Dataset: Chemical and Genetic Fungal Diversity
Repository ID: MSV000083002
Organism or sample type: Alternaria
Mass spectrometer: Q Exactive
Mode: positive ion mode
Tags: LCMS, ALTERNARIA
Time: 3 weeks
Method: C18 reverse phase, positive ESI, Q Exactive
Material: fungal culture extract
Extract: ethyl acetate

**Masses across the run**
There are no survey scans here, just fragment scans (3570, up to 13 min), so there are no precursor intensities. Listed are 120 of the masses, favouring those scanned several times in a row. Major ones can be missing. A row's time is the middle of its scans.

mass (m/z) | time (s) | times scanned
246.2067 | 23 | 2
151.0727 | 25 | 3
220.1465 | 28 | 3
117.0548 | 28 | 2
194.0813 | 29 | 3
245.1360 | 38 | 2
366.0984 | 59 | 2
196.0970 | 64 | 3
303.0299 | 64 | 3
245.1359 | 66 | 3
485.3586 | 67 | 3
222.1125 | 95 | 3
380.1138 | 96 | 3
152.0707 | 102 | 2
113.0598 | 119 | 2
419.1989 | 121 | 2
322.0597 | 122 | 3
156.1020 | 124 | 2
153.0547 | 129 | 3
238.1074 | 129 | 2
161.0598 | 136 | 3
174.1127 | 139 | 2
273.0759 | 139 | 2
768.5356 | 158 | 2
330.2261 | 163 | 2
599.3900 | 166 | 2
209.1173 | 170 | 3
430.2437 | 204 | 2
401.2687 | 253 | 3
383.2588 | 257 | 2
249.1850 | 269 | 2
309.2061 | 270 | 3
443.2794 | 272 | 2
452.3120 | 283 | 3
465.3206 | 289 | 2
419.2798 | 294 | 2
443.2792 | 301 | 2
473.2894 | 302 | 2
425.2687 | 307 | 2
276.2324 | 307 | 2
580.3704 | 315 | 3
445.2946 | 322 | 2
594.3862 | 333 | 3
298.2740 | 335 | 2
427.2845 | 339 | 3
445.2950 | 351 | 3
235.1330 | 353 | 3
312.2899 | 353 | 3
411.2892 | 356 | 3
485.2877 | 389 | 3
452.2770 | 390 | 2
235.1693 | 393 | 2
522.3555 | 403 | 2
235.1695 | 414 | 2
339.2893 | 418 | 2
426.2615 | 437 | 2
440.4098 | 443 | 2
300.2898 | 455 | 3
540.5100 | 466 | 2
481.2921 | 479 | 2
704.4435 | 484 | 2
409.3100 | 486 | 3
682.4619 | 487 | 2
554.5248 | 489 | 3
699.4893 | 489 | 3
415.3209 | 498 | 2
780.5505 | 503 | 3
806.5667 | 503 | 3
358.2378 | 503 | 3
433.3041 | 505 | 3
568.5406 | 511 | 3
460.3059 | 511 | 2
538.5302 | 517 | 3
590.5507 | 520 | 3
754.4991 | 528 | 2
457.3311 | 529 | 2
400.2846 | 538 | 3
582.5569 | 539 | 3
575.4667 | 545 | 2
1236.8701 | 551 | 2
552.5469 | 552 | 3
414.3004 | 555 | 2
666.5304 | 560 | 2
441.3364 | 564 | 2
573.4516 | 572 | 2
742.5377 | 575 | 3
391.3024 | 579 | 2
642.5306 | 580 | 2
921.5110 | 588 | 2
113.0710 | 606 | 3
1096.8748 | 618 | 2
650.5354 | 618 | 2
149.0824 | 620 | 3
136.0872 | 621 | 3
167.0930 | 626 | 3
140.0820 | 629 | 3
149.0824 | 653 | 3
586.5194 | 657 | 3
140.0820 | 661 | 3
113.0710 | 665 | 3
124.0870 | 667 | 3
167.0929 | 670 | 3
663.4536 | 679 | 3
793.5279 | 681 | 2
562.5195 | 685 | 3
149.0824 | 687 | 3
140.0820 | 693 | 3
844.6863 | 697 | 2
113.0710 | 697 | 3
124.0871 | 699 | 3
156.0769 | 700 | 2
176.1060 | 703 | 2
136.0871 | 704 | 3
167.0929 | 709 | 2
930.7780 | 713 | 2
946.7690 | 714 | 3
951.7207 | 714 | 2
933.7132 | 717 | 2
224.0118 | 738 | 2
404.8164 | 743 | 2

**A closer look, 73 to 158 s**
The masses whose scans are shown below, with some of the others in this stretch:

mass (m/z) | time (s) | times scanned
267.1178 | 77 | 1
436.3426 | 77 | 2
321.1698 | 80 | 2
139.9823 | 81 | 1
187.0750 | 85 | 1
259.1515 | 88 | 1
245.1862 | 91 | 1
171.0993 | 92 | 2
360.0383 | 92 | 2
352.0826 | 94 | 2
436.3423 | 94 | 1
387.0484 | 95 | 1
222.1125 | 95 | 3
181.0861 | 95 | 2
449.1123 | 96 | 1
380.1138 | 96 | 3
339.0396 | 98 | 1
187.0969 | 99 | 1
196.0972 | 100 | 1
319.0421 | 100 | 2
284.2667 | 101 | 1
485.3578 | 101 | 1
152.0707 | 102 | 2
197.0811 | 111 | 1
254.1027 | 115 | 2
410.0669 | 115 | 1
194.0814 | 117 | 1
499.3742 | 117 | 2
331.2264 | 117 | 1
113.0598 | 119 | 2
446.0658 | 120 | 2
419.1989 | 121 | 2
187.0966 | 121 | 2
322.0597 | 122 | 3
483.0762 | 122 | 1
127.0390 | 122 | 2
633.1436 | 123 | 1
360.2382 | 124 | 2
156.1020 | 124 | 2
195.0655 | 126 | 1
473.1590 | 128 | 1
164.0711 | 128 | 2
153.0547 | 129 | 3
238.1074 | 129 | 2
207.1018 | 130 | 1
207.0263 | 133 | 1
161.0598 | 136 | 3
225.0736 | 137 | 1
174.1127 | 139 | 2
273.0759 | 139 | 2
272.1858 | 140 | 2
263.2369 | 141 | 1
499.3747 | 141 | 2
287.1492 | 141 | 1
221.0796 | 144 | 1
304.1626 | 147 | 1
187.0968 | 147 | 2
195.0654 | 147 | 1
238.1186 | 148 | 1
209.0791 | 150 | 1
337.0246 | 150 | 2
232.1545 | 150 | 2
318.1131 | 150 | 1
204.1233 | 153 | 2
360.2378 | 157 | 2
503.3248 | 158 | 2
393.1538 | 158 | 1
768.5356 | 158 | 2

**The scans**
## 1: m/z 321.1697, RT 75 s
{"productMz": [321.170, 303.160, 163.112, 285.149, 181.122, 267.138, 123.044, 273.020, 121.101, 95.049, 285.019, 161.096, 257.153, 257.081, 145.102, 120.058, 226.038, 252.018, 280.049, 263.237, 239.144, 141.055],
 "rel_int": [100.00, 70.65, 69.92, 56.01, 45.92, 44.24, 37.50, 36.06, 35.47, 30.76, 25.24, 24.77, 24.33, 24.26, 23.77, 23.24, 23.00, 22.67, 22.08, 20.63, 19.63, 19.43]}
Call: C18H25O5+; most likely C18H24O5 as [M+H]+. No structure assigned.

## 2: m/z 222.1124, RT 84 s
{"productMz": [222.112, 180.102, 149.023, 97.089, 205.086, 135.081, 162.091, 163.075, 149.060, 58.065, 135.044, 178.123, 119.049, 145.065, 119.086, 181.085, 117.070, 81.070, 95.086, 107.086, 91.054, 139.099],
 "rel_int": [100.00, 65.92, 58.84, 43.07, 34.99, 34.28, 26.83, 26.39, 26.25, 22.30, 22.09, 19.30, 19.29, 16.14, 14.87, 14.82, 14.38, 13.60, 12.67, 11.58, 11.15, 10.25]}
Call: Ion formula C12H16NO3+; adduct and structure open.

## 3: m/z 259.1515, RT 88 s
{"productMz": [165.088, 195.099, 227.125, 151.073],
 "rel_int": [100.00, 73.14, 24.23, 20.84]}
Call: C9H19N6O3+; most likely C9H18N6O3 as [M+H]+. No structure assigned.
Structure candidates for C9H18N6O3 [M+H]+, most likely first:
- COCNc1nc(NCOC)nc(NCOC)n1, p=0.45
- COCNc1nc(N)nc(N(COC)COC)n1, p=0.24
- something else, p=0.31

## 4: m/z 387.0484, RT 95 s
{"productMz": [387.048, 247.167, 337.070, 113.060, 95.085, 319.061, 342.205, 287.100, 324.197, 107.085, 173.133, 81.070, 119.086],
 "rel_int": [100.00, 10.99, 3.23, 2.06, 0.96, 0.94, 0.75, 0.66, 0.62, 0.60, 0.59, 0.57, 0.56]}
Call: Small ions: 119.086 C9H11+, 113.060 C6H9O2+, 107.085 C8H11+, 95.085 C7H11+, 81.070 C6H9+.

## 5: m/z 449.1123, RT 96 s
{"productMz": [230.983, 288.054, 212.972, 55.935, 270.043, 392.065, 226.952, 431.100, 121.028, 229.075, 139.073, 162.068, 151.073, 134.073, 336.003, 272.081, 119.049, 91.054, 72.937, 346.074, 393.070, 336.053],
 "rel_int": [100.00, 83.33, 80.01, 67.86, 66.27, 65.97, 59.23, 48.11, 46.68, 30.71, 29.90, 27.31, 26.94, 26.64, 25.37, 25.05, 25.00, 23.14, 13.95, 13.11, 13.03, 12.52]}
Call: Small ions: 91.054 C7H7+. Often a marker: 91.054 (benzyl or tropylium); isomers are possible.

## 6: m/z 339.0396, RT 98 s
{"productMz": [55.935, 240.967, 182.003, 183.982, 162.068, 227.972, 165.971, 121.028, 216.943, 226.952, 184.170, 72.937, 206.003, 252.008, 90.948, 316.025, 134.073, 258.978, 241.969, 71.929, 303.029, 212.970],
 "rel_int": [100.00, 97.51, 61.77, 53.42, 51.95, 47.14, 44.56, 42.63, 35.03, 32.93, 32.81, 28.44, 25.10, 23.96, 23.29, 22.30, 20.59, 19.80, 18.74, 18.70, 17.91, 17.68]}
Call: Probably not a sample metabolite as such: iron adduct ion, FeC13H17NO6+.

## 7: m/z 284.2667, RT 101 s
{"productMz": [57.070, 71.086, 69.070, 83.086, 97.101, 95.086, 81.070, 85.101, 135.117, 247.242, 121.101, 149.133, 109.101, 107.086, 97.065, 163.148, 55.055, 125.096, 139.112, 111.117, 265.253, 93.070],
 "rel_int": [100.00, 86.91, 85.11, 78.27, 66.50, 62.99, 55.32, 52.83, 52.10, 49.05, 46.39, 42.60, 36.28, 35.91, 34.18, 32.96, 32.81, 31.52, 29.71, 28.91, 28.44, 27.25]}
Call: Best ion formula, uncertain: C18H35O2+. The selected precursor is its M+1 isotope peak.

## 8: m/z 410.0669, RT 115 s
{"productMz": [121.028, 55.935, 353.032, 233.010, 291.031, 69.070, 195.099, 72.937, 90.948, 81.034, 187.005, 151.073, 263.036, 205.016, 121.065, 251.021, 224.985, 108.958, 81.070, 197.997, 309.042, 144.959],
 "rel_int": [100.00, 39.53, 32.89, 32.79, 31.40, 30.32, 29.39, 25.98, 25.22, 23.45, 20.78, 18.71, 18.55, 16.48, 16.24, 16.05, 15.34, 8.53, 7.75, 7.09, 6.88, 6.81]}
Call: Small ions: 121.065 C8H9O+, 81.070 C6H9+, 81.034 C5H5O+, 69.070 C5H9+.

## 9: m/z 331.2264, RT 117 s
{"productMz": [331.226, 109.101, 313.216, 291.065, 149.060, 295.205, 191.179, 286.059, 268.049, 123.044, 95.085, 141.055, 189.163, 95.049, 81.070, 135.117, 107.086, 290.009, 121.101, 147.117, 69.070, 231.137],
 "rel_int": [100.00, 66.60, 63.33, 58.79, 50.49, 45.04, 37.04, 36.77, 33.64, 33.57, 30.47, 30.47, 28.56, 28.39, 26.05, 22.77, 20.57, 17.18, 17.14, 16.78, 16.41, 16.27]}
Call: Precursor loses H2O to 313.216, 2 H2O to 295.205. C21H31O3+; most likely C21H30O3 as [M+H]+. No structure assigned. Class: Prenol lipids.

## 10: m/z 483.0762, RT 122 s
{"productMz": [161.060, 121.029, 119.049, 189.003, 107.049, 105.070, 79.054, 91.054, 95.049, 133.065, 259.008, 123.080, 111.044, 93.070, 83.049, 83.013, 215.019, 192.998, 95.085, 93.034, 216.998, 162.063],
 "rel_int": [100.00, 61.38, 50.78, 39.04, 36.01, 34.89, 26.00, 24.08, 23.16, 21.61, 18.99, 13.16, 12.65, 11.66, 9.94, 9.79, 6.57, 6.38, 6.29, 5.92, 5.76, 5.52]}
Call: Small ions: 107.049 C7H7O+, 105.070 C8H9+, 95.049 C6H7O+, 91.054 C7H7+, 79.054 C6H7+. Often a marker: 91.054 (benzyl or tropylium); isomers are possible. Formula candidates: C20H19O14+, score 0.69; C14H20N4O13P+, score 0.08.

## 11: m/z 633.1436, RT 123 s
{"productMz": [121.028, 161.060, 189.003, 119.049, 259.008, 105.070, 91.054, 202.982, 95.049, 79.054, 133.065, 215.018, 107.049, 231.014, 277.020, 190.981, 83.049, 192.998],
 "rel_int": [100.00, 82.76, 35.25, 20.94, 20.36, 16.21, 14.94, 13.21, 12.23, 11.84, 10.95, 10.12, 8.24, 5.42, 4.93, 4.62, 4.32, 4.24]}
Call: Small ions: 107.049 C7H7O+, 105.070 C8H9+, 95.049 C6H7O+, 91.054 C7H7+, 79.054 C6H7+.

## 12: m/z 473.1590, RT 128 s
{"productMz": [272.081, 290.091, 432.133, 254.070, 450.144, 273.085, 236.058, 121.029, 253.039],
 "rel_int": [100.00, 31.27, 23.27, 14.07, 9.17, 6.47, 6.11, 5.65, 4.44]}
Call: Formula candidates: C20H29N2O9S+, score 0.53.

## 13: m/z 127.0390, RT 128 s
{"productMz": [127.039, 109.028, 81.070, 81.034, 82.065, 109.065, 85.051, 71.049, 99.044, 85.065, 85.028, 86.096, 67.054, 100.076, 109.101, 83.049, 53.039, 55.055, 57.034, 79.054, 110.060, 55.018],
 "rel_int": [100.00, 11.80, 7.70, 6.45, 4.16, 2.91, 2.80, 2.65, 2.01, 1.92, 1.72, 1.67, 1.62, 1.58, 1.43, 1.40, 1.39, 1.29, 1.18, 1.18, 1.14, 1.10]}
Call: Precursor loses H2O to 109.028, CO to 99.044, C2H2O to 85.028, CH2O2 to 81.034. Small ions: 109.028 C6H5O2+, 99.044 C5H7O2+, 85.028 C4H5O2+, 81.034 C5H5O+, 71.049 C4H7O+.

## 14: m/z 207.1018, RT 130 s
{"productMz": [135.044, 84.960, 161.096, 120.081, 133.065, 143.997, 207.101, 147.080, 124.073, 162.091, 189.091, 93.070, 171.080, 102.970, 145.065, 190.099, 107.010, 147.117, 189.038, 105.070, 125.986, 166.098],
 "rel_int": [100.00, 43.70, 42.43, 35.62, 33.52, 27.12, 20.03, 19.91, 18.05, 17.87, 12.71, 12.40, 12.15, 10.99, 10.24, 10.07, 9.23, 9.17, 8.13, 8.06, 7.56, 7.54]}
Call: Precursor loses H2O to 189.091, 2 H2O to 171.080, CH2O2 to 161.096, C2H4O2 to 147.080. Small ions: 166.098 C8H12N3O+, 147.117 C11H15+, 105.070 C8H9+, 93.070 C7H9+.

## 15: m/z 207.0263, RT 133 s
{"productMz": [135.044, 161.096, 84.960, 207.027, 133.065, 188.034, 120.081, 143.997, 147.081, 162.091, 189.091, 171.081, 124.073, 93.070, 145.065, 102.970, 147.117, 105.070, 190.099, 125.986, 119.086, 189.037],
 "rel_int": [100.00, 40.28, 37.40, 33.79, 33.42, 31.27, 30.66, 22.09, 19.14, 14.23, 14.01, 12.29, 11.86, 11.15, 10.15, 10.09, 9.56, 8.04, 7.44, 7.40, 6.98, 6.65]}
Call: Unknown.

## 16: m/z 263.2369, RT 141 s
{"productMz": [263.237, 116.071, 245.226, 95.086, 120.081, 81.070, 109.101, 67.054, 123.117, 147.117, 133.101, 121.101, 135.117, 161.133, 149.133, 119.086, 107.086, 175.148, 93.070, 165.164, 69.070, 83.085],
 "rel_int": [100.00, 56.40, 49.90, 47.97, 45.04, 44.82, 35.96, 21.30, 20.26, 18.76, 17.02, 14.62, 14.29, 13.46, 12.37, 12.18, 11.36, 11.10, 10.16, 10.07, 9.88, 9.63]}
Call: Precursor loses H2O to 245.226. Small ions: 123.117 C9H15+, 109.101 C8H13+, 95.086 C7H11+, 81.070 C6H9+, 67.054 C5H7+.

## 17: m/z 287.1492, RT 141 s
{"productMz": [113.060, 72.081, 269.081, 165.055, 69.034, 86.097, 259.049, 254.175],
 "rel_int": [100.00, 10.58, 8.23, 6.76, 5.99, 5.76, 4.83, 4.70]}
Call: Tentatively C=C(C)C(=O)OCCOCCOCCOC(=O)C(=C)C (C14H22O6, [M+H]+).
Structure candidates for C14H22O6 [M+H]+, most likely first:
- C=C(C)C(=O)OCCOCCOCCOC(=O)C(=C)C, p=0.63
- something else, p=0.37

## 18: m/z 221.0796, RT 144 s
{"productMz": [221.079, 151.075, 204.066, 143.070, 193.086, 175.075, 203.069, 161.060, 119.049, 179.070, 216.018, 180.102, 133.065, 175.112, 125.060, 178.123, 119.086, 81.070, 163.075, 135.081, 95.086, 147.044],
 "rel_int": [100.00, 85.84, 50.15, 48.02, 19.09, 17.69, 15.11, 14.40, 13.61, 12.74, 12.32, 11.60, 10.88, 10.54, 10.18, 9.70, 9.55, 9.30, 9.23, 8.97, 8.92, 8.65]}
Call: Precursor loses H2O to 203.069, C2H2O to 179.070, CH2O2 to 175.075, C2H4O2 to 161.060. Small ions: 143.070 C7H11O3+, 135.081 C9H11O+, 125.060 C7H9O2+, 119.086 C9H11+, 81.070 C6H9+.

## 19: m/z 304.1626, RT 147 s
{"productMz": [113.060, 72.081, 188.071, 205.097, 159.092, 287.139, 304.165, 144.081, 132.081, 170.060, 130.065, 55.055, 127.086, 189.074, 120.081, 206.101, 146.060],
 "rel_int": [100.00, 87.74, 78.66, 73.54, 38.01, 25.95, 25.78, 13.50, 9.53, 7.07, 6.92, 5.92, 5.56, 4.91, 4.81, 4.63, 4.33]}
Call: Best ion formula, uncertain: C18H23O4+. The selected precursor is its M+1 isotope peak.

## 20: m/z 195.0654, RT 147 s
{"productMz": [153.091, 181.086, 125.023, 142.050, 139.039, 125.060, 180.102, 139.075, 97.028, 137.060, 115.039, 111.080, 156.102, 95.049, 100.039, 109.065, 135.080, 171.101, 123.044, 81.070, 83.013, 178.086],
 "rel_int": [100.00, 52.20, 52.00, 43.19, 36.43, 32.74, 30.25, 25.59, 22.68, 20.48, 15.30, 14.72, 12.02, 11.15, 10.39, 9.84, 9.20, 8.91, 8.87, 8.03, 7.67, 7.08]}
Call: C10H11O4+; most likely C10H10O4 as [M+H]+. No structure assigned. Some main peaks are unassigned, so the spectrum may be mixed.

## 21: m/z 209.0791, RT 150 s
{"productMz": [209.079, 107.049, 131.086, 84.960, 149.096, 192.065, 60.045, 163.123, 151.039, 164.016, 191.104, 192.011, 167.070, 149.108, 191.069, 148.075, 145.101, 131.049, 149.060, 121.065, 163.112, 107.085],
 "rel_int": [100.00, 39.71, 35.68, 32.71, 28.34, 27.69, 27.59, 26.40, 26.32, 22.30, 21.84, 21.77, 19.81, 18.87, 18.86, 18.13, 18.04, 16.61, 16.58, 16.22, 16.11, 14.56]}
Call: Precursor loses H2O to 191.069. Small ions: 149.096 C10H13O+, 131.086 C10H11+, 121.065 C8H9O+, 107.049 C7H7O+, 60.045 C2H6NO+.

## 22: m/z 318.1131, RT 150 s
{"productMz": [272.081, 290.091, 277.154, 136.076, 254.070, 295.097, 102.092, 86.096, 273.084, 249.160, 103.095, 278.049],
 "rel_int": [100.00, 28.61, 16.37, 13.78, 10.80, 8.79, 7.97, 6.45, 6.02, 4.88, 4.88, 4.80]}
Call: Small ions: 136.076 C8H10NO+, 102.092 C5H12NO+, 86.096 C5H12N+.

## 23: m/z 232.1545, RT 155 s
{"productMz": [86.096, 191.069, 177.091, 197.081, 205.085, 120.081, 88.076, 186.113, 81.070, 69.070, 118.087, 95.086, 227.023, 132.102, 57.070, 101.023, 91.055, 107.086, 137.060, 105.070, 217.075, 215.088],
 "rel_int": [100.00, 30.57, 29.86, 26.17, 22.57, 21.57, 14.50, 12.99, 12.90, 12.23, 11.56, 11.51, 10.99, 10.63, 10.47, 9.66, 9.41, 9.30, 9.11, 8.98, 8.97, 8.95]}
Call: Precursor loses C2H6O to 186.113, C6H10O4 to 86.096. Best ion formula, uncertain: C11H22NO4+. Class: Carboxylic acids and derivatives. This scan alone may not settle the call.

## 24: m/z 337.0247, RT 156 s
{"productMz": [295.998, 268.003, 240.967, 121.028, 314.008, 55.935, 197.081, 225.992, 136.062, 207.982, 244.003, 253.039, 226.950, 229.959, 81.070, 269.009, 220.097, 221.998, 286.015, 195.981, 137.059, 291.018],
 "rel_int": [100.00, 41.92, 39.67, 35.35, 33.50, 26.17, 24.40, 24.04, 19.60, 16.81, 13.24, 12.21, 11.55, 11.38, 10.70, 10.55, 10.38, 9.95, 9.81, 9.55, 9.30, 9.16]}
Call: Probably not a sample metabolite as such: iron adduct ion, FeC13H15NO6+.

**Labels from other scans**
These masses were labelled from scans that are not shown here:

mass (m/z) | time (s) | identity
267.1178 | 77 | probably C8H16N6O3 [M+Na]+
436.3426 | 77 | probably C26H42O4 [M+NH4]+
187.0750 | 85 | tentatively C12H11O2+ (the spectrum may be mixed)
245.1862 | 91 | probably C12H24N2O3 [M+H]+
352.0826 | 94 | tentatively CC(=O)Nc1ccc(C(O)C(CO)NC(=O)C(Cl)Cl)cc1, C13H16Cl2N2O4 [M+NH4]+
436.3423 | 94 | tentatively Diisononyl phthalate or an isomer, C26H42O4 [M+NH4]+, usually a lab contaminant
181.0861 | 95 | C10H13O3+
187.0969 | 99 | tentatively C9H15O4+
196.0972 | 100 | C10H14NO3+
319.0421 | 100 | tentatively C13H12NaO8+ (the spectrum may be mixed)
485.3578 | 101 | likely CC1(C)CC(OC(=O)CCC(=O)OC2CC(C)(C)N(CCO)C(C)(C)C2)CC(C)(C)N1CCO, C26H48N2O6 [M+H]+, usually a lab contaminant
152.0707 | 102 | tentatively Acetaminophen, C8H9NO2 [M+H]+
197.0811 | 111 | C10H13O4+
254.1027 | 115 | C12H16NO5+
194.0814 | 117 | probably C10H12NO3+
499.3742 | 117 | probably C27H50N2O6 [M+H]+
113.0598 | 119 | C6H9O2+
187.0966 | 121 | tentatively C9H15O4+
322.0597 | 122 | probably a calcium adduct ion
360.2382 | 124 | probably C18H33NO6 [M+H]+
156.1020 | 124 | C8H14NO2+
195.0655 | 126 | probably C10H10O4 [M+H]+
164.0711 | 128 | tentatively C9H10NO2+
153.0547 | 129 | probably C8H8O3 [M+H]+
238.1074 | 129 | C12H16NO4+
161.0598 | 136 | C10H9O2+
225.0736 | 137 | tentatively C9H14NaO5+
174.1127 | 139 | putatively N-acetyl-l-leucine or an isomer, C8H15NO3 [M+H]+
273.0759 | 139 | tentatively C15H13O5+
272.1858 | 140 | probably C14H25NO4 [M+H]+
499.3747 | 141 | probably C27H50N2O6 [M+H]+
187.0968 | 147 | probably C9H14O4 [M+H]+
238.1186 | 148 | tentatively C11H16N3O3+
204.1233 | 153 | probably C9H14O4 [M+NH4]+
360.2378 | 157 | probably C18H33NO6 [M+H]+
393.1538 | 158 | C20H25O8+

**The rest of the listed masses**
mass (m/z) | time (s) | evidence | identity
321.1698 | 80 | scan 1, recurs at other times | probably C18H24O5 [M+H]+ (perhaps background, or a peak's tail)
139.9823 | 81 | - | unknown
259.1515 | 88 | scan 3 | probably C9H18N6O3 [M+H]+
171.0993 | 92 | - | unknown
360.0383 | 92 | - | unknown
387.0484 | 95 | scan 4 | unknown
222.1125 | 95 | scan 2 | C12H16NO3+
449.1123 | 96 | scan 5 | unknown
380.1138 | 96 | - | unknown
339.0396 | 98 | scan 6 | probably an iron adduct ion
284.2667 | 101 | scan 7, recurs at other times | perhaps an isotope peak of C18H35O2+ (perhaps background, or a peak's tail)
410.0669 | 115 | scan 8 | unknown
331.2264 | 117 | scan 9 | probably C21H30O3 [M+H]+
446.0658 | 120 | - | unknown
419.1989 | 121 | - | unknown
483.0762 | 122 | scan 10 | unknown
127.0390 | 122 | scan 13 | unknown
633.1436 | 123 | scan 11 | unknown
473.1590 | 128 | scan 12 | unknown
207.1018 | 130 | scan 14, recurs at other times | unknown (perhaps background, or a peak's tail)
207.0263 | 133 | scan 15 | unknown
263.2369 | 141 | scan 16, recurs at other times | unknown (perhaps background, or a peak's tail)
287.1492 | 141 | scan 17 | tentatively C=C(C)C(=O)OCCOCCOCCOC(=O)C(=C)C, C14H22O6 [M+H]+, usually a lab contaminant
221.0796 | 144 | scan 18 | unknown
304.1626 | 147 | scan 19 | perhaps an isotope peak of C18H23O4+
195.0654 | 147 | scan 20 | probably C10H10O4 [M+H]+ (the spectrum may be mixed)
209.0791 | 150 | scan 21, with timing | probably [M+Na]+ of the molecule that gives 187.0968 (C9H14O4)
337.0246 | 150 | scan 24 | probably an iron adduct ion
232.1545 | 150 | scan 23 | tentatively C11H22NO4+
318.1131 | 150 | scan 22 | unknown
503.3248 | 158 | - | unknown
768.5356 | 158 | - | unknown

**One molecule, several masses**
- At 147 s, 2 masses probably come from one molecule, C9H14O4: 187.0968 [M+H]+ and 209.0791 [M+Na]+.